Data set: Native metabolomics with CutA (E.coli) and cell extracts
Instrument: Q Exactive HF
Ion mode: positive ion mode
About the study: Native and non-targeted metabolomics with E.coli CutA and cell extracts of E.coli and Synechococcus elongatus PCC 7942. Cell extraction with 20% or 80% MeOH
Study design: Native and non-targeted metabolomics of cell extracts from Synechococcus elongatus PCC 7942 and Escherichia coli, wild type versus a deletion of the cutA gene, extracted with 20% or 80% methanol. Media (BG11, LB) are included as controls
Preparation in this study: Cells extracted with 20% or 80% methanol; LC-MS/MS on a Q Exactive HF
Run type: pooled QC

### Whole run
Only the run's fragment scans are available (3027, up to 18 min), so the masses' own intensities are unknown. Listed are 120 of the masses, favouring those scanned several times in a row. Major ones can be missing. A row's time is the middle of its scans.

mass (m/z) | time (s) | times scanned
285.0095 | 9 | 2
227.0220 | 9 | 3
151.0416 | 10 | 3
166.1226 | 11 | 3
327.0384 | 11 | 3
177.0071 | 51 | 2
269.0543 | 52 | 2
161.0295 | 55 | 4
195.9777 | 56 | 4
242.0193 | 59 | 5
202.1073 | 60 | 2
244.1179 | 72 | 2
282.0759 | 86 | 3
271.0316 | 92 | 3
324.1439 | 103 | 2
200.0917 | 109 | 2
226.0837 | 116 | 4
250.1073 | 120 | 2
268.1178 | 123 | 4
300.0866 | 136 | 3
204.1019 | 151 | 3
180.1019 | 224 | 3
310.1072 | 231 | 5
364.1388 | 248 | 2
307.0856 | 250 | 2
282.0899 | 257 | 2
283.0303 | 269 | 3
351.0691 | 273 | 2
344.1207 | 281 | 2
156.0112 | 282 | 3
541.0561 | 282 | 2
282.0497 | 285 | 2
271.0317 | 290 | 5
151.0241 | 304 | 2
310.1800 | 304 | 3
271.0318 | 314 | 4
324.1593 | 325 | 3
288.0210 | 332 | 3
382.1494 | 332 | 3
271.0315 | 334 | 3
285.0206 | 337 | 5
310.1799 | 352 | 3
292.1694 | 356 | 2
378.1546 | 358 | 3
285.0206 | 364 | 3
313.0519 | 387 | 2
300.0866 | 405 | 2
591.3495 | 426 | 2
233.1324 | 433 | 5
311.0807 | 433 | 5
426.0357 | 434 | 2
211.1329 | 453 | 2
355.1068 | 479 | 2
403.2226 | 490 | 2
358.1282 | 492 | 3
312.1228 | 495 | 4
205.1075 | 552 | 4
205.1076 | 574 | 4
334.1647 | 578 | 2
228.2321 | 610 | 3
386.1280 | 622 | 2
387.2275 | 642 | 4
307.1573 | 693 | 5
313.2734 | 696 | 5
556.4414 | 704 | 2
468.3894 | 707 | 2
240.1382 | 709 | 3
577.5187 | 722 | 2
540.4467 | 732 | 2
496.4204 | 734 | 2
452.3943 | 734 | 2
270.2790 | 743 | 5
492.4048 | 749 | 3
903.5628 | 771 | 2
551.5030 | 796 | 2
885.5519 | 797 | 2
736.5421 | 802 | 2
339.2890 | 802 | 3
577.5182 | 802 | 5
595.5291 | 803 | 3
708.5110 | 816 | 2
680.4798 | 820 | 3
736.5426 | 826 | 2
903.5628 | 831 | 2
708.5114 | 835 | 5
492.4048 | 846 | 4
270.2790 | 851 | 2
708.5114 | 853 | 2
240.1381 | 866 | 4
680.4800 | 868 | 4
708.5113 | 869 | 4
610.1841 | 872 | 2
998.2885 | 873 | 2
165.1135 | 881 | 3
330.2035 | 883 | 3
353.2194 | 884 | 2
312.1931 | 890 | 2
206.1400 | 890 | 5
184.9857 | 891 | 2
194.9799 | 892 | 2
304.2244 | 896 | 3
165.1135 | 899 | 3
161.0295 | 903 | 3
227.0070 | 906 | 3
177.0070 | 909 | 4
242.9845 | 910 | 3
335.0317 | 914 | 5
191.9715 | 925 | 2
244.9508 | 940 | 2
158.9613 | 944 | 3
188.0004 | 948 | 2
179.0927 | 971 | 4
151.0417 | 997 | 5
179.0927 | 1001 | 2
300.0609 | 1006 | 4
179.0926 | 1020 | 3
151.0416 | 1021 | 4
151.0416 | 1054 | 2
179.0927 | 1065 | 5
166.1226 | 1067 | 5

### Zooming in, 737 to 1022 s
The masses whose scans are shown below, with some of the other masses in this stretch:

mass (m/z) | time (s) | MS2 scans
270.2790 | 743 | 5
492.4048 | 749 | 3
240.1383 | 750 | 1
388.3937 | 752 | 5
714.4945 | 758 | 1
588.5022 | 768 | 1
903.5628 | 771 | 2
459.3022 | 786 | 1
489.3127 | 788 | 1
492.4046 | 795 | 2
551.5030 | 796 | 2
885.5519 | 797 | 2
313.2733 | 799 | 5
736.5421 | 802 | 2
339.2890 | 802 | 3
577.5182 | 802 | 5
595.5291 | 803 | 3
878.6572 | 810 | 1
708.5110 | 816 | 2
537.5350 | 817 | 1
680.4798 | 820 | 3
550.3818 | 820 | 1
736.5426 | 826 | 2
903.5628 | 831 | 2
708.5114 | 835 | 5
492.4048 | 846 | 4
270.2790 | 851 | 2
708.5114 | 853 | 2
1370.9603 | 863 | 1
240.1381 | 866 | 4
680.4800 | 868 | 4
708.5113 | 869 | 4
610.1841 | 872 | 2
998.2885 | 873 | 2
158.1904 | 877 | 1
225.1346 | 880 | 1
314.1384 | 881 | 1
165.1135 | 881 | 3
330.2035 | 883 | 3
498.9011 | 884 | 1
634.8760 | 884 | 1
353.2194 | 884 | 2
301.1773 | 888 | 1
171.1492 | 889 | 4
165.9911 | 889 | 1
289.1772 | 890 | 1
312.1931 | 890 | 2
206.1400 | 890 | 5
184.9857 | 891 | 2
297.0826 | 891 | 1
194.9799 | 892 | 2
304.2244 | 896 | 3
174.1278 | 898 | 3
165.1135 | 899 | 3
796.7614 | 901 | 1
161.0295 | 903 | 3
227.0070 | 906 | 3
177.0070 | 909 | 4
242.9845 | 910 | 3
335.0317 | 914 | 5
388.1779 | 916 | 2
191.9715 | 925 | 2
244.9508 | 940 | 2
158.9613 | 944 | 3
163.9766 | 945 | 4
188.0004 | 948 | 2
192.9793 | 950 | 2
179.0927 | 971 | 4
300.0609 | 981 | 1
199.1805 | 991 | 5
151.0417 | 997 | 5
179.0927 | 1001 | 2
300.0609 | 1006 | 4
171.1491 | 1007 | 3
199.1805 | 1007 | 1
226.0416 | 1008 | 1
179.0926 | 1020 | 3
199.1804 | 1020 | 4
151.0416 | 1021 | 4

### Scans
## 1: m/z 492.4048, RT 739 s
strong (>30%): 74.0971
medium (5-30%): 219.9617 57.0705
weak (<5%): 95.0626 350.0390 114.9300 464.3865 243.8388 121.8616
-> Best ion formula, uncertain: C30H54NO4+.
Peaks:
- 57.0705 C4H9+

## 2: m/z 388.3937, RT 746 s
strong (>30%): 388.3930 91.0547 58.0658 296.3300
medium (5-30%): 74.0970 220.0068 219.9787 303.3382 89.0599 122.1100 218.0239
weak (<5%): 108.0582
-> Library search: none. Formula: undetermined. Fragments with one fitting formula: 91.0547 C7H7+, 89.0599 C4H9O2+, 74.0970 C4H12N+. Commonly read as 91.0547 (benzyl or tropylium), though other structures fit.

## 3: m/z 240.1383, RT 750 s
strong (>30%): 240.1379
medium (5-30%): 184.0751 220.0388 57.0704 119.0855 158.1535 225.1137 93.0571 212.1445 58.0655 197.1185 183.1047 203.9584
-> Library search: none. Formula: undetermined. Mass differences fit CO to 212.1445, C4H8 to 184.0751. Fragments with one fitting formula: 119.0855 C9H11+, 58.0655 C3H8N+, 57.0704 C4H9+.

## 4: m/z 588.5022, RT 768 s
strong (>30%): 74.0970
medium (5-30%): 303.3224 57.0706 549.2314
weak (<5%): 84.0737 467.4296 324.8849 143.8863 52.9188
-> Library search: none. Ranked ion formulas (unconfirmed): C34H70NO4S+, score 0.11. Fragments with one fitting formula: 74.0970 C4H12N+.

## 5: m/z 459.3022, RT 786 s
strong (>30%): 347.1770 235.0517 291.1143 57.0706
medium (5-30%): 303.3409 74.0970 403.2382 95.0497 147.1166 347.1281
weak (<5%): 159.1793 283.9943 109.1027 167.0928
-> C28H44O3P+; most likely C28H43O3P as [M+H]+. No structure assigned. Class: Benzene and substituted derivatives.
Peaks:
- 347.1770 C20H28O3P+
- 291.1143 C16H20O3P+
- 235.0517 C12H12O3P+
- 147.1166 C11H15+
- 57.0706 C4H9+
Structure candidates for C28H43O3P [M+H]+, most likely first:
- bis(2,4-ditert-butylphenyl) hydrogen phosphite, CC(C)(C)c1ccc(OP(O)Oc2ccc(C(C)(C)C)cc2C(C)(C)C)c(C(C)(C)C)c1 (0.49)
- bis(3,5-ditert-butylphenyl) hydrogen phosphite, CC(C)(C)c1cc(OP(O)Oc2cc(C(C)(C)C)cc(C(C)(C)C)c2)cc(C(C)(C)C)c1 (0.03)
- bis(3,4-ditert-butylphenyl) hydrogen phosphite, CC(C)(C)c1ccc(OP(O)Oc2ccc(C(C)(C)C)c(C(C)(C)C)c2)cc1C(C)(C)C (0.03)
- none of these (0.45)

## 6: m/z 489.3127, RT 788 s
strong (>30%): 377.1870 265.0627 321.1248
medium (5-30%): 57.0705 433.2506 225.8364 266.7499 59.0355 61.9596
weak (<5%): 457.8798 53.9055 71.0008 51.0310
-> C29H46O4P+; most likely C29H45O4P as [M+H]+. No structure assigned. Class: Organic phosphoric acids and derivatives.
Peaks:
- 433.2506 C25H38O4P+ (C4H8 lost)
- 321.1248 C17H22O4P+
- 265.0627 C13H14O4P+
- 57.0705 C4H9+

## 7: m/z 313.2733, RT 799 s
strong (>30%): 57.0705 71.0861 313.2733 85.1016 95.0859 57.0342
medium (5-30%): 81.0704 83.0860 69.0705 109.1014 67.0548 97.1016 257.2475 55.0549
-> Likely the lipid MG 16:0 (C19H38O4, [M+H-H2O]+).
Peaks:
- 313.2733 C19H37O3+ (precursor)
- 257.2475 C16H33O2+ (C3H4O lost)
- 109.1014 C8H13+
- 97.1016 C7H13+
- 95.0859 C7H11+
- 85.1016 C6H13+
- 83.0860 C6H11+
- 81.0704 C6H9+
- 71.0861 C5H11+
- 69.0705 C5H9+
- 67.0548 C5H7+
- 57.0705 C4H9+
- 57.0342 C3H5O+
- 55.0549 C4H7+

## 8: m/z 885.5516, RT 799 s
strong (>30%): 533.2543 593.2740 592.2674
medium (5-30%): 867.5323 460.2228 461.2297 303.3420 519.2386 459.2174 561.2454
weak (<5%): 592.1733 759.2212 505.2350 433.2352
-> C55H73N4O6+; most likely C55H72N4O6 as [M+H]+. No structure assigned. Class: Tetrapyrroles and derivatives.
Peaks:
- 592.2674 C35H36N4O5+•
- 533.2543 C33H33N4O3+
- 519.2386 C32H31N4O3+
- 460.2228 C27H30N3O4+

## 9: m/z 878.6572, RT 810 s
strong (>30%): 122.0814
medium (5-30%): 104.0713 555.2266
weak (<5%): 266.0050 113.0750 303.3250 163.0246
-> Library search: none. Formula: undetermined. Fragments with one fitting formula: 122.0814 C4H12NO3+, 104.0713 C4H10NO2+.

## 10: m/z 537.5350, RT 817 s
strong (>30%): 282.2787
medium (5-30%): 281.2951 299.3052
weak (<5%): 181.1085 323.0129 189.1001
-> [M+H]+ of C34H68N2O2; probably N-[2-(hexadecanoylamino)ethyl]hexadecanamide, CCCCCCCCCCCCCCCC(=O)NCCNC(=O)CCCCCCCCCCCCCCC or a near isomer. Class: Fatty Acyls.
Peaks:
- 282.2787 C18H36NO+
- 281.2951 C18H37N2+

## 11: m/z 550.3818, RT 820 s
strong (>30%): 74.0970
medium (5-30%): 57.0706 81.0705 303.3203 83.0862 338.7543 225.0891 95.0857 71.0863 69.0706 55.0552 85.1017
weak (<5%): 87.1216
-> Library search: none. Formula: undetermined. Fragments with one fitting formula: 95.0857 C7H11+, 85.1017 C6H13+, 81.0705 C6H9+, 74.0970 C4H12N+.

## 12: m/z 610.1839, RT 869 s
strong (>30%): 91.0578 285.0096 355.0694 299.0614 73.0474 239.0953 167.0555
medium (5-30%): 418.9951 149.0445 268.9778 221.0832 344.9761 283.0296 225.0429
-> Reads as siloxane background ion.

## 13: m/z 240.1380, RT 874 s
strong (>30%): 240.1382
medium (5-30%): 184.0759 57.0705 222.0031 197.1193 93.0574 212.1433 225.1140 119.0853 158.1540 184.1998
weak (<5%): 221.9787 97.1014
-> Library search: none. Formula: undetermined. Mass differences fit CO to 212.1433, C4H8 to 184.0759. Fragments with one fitting formula: 158.1540 C9H20NO+, 119.0853 C9H11+, 97.1014 C7H13+.

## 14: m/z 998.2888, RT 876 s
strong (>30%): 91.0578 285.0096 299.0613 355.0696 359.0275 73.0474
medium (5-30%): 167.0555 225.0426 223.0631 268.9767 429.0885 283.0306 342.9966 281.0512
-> Reads as siloxane background ion.

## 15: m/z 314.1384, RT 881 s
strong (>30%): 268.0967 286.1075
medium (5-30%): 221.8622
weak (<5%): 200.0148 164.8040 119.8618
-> Tentatively Coumarin 314, CCOC(=O)c1cc2cc3c4c(c2oc1=O)CCCN4CCC3 (C18H19NO4, [M+H]+). Class: Coumarins and derivatives.
Peaks:
- 286.1075 C16H16NO4+ (C2H4 lost)
- 268.0967 C16H14NO3+ (C2H6O lost)
Structure candidates for C18H19NO4 [M+H]+, most likely first:
- Coumarin 314, CCOC(=O)c1cc2cc3c4c(c2oc1=O)CCCN4CCC3 (0.66)
- CCOC(=O)c1c(-c2ccccc2)c(C(C)=O)c(=O)n(C)c1C (0.06)
- none of these (0.28)

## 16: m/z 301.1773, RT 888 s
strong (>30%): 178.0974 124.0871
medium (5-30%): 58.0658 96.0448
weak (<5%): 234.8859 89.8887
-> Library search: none. Ranked ion formulas (unconfirmed): C15H21N6O+, score 0.29. Fragments with one fitting formula: 124.0871 C6H10N3+, 96.0448 C5H6NO+.

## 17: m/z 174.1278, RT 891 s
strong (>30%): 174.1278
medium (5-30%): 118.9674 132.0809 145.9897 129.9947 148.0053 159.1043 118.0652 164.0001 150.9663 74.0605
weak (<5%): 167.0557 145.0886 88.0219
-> C12H16N+; most likely C12H15N as [M+H]+. No structure assigned.

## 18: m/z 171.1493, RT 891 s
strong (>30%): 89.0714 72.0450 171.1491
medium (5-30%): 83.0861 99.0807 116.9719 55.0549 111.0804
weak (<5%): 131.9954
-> C9H19N2O+; most likely C9H18N2O as [M+H]+. No structure assigned.
Peaks:
- 171.1491 C9H19N2O+ (precursor)
- 111.0804 C7H11O+ (C2H8N2 lost)
- 99.0807 C6H11O+ (C3H8N2 lost)
- 89.0714 C3H9N2O+ (C6H10 lost)
- 83.0861 C6H11+ (C3H8N2O lost)
- 72.0450 C3H6NO+ (C6H13N lost)
- 55.0549 C4H7+
Structure candidates for C9H18N2O [M+H]+, most likely first:
- 3-Cyclohexyl-1,1-dimethylurea, CN(C)C(=O)NC1CCCCC1 (0.28)
- none of these (0.72)

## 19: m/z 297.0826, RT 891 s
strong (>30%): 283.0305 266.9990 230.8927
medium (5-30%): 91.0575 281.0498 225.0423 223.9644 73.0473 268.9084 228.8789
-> Reads as iron adduct ion (FeC10H25O4S+).

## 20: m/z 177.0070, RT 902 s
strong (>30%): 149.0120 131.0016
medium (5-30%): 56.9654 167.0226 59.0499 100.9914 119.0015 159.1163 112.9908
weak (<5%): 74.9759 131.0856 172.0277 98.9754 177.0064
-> Reads as calcium adduct ion (CaC4H9O5+).

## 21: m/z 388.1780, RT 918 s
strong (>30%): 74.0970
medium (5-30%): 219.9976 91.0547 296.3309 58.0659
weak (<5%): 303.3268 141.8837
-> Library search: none. Ranked ion formulas (unconfirmed): C18H30NO6S+, score 0.22. Fragments with one fitting formula: 91.0547 C7H7+, 74.0970 C4H12N+. Commonly read as 91.0547 (benzyl or tropylium), though other structures fit.

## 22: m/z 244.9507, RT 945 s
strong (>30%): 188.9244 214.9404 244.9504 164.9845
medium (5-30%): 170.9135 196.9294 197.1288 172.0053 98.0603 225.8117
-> Reads as inorganic or metal-containing ion.

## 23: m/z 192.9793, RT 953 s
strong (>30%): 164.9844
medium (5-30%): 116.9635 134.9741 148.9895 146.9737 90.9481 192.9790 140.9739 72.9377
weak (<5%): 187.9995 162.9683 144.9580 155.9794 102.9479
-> Reads as inorganic or metal-containing ion.

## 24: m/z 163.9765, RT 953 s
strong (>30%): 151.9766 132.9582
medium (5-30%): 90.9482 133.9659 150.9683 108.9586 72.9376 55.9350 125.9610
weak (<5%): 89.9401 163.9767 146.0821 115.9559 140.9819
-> Reads as inorganic or metal-containing ion.

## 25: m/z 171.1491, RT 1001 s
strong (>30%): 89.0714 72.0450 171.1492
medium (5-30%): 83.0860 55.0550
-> C9H19N2O+; most likely C9H18N2O as [M+H]+. No structure assigned.
Peaks:
- 171.1492 C9H19N2O+ (precursor)
- 89.0714 C3H9N2O+ (C6H10 lost)
- 83.0860 C6H11+ (C3H8N2O lost)
- 72.0450 C3H6NO+ (C6H13N lost)
- 55.0550 C4H7+
Structure candidates for C9H18N2O [M+H]+, most likely first:
- 3-Cyclohexyl-1,1-dimethylurea, CN(C)C(=O)NC1CCCCC1 (0.28)
- none of these (0.72)

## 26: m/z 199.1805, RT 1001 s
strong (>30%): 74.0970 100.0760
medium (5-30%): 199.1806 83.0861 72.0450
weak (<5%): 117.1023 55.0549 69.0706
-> C11H23N2O+; most likely C11H22N2O as [M+H]+. No structure assigned.
Peaks:
- 199.1806 C11H23N2O+ (precursor)
- 100.0760 C5H10NO+ (C6H13N lost)
- 83.0861 C6H11+
- 74.0970 C4H12N+
- 72.0450 C3H6NO+
Structure candidates for C11H22N2O [M+H]+, most likely first:
- 3-cyclohexyl-1,1-diethylurea, CCN(CC)C(=O)NC1CCCCC1 (0.20)
- none of these (0.80)

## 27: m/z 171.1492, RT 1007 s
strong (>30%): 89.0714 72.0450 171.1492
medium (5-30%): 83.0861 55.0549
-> C9H19N2O+; most likely C9H18N2O as [M+H]+. No structure assigned.
Peaks:
- 171.1492 C9H19N2O+ (precursor)
- 89.0714 C3H9N2O+ (C6H10 lost)
- 83.0861 C6H11+ (C3H8N2O lost)
- 72.0450 C3H6NO+ (C6H13N lost)
- 55.0549 C4H7+
Structure candidates for C9H18N2O [M+H]+, most likely first:
- 3-Cyclohexyl-1,1-dimethylurea, CN(C)C(=O)NC1CCCCC1 (0.28)
- none of these (0.72)

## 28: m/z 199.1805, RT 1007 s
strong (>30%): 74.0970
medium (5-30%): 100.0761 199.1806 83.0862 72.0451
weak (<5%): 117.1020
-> C11H23N2O+; most likely C11H22N2O as [M+H]+. No structure assigned. Class: Organic carbonic acids and derivatives.
Peaks:
- 199.1806 C11H23N2O+ (precursor)
- 100.0761 C5H10NO+ (C6H13N lost)
- 83.0862 C6H11+
- 74.0970 C4H12N+
- 72.0451 C3H6NO+
Structure candidates for C11H22N2O [M+H]+, most likely first:
- 3-cyclohexyl-1,1-diethylurea, CCN(CC)C(=O)NC1CCCCC1 (0.20)
- none of these (0.80)

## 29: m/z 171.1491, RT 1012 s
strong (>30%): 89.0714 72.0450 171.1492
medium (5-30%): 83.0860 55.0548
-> C9H19N2O+; most likely C9H18N2O as [M+H]+. No structure assigned.
Peaks:
- 171.1492 C9H19N2O+ (precursor)
- 89.0714 C3H9N2O+ (C6H10 lost)
- 83.0860 C6H11+ (C3H8N2O lost)
- 72.0450 C3H6NO+ (C6H13N lost)
- 55.0548 C4H7+
Structure candidates for C9H18N2O [M+H]+, most likely first:
- 3-Cyclohexyl-1,1-dimethylurea, CN(C)C(=O)NC1CCCCC1 (0.28)
- none of these (0.72)

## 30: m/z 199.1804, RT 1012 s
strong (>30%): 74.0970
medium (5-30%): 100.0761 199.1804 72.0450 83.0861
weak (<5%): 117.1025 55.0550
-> C11H23N2O+; most likely C11H22N2O as [M+H]+. No structure assigned.
Peaks:
- 199.1804 C11H23N2O+ (precursor)
- 100.0761 C5H10NO+ (C6H13N lost)
- 83.0861 C6H11+
- 74.0970 C4H12N+
- 72.0450 C3H6NO+
Structure candidates for C11H22N2O [M+H]+, most likely first:
- 3-cyclohexyl-1,1-diethylurea, CCN(CC)C(=O)NC1CCCCC1 (0.20)
- none of these (0.80)

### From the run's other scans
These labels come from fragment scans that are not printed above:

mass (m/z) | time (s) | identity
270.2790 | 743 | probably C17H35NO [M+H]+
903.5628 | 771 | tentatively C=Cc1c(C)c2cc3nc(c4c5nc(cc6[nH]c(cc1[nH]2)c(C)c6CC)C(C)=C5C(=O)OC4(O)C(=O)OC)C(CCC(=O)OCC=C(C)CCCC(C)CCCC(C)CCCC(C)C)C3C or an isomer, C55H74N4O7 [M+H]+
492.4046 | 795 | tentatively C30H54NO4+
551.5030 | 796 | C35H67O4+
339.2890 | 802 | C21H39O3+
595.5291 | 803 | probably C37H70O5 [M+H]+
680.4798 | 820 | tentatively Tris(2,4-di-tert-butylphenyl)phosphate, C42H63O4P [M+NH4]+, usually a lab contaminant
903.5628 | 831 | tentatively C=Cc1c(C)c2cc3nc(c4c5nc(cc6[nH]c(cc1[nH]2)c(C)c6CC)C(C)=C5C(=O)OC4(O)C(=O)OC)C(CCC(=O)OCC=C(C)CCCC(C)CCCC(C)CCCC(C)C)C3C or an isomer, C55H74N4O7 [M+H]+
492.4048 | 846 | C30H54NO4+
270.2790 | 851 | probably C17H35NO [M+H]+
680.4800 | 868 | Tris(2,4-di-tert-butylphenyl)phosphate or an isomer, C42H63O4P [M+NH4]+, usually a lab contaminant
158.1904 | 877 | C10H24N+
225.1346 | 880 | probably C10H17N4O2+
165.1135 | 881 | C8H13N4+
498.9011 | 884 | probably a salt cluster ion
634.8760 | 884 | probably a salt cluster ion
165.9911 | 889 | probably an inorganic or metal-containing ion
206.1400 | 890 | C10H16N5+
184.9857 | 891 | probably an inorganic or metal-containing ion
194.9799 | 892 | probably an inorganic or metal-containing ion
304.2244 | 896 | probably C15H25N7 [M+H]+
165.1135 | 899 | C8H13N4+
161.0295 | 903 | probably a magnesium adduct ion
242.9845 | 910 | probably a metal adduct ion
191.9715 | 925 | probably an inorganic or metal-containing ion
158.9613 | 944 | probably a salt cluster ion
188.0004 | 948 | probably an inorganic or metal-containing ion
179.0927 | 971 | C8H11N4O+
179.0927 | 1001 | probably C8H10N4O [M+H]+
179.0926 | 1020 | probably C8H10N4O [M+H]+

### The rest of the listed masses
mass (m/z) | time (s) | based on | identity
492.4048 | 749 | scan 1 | tentatively C30H54NO4+
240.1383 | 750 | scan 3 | unknown
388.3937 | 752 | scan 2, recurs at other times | unknown (perhaps background, or a peak's tail)
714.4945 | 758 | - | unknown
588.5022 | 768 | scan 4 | unknown
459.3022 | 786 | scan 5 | probably C28H43O3P [M+H]+
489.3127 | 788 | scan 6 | probably C29H45O4P [M+H]+
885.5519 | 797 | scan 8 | probably C55H72N4O6 [M+H]+
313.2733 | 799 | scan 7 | likely MG 16:0, C19H38O4 [M+H-H2O]+
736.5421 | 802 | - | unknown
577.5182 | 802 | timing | probably [M+H-H2O]+ of the molecule that gives 595.5291 (C37H70O5)
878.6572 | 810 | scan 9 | unknown
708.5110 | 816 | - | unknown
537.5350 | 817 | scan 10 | likely N-[2-(hexadecanoylamino)ethyl]hexadecanamide or an isomer, C34H68N2O2 [M+H]+, usually a lab contaminant
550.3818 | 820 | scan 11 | unknown
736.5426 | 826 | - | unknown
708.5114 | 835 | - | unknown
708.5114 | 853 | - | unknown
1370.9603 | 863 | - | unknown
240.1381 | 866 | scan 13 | unknown
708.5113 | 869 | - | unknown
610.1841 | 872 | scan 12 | probably a siloxane background ion
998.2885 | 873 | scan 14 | probably a siloxane background ion
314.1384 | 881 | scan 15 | tentatively Coumarin 314, C18H19NO4 [M+H]+, usually a lab contaminant
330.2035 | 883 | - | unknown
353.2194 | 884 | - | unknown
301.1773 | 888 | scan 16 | unknown
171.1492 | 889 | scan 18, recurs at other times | probably C9H18N2O [M+H]+ (perhaps background, or a peak's tail)
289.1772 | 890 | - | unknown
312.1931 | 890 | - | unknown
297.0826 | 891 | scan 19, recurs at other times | probably an iron adduct ion (perhaps background, or a peak's tail)
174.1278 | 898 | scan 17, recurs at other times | probably C12H15N [M+H]+ (perhaps background, or a peak's tail)
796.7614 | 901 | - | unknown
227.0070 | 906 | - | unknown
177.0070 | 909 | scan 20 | probably a calcium adduct ion
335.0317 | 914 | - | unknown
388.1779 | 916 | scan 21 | unknown
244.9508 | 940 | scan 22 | probably an inorganic or metal-containing ion
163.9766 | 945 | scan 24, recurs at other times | probably an inorganic or metal-containing ion (perhaps background, or a peak's tail)
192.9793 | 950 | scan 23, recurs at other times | probably an inorganic or metal-containing ion (perhaps background, or a peak's tail)
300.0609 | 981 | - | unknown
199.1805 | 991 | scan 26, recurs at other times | probably C11H22N2O [M+H]+ (perhaps background, or a peak's tail)
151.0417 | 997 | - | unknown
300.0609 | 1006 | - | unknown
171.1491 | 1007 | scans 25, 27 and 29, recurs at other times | probably C9H18N2O [M+H]+ (perhaps background, or a peak's tail)
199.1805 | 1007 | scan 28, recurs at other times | probably C11H22N2O [M+H]+ (perhaps background, or a peak's tail)
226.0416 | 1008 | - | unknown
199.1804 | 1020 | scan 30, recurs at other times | probably C11H22N2O [M+H]+ (perhaps background, or a peak's tail)
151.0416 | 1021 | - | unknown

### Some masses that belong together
- At 803 s, 2 masses probably come from one molecule, C37H70O5: 595.5291 [M+H]+ and 577.5182 [M+H-H2O]+.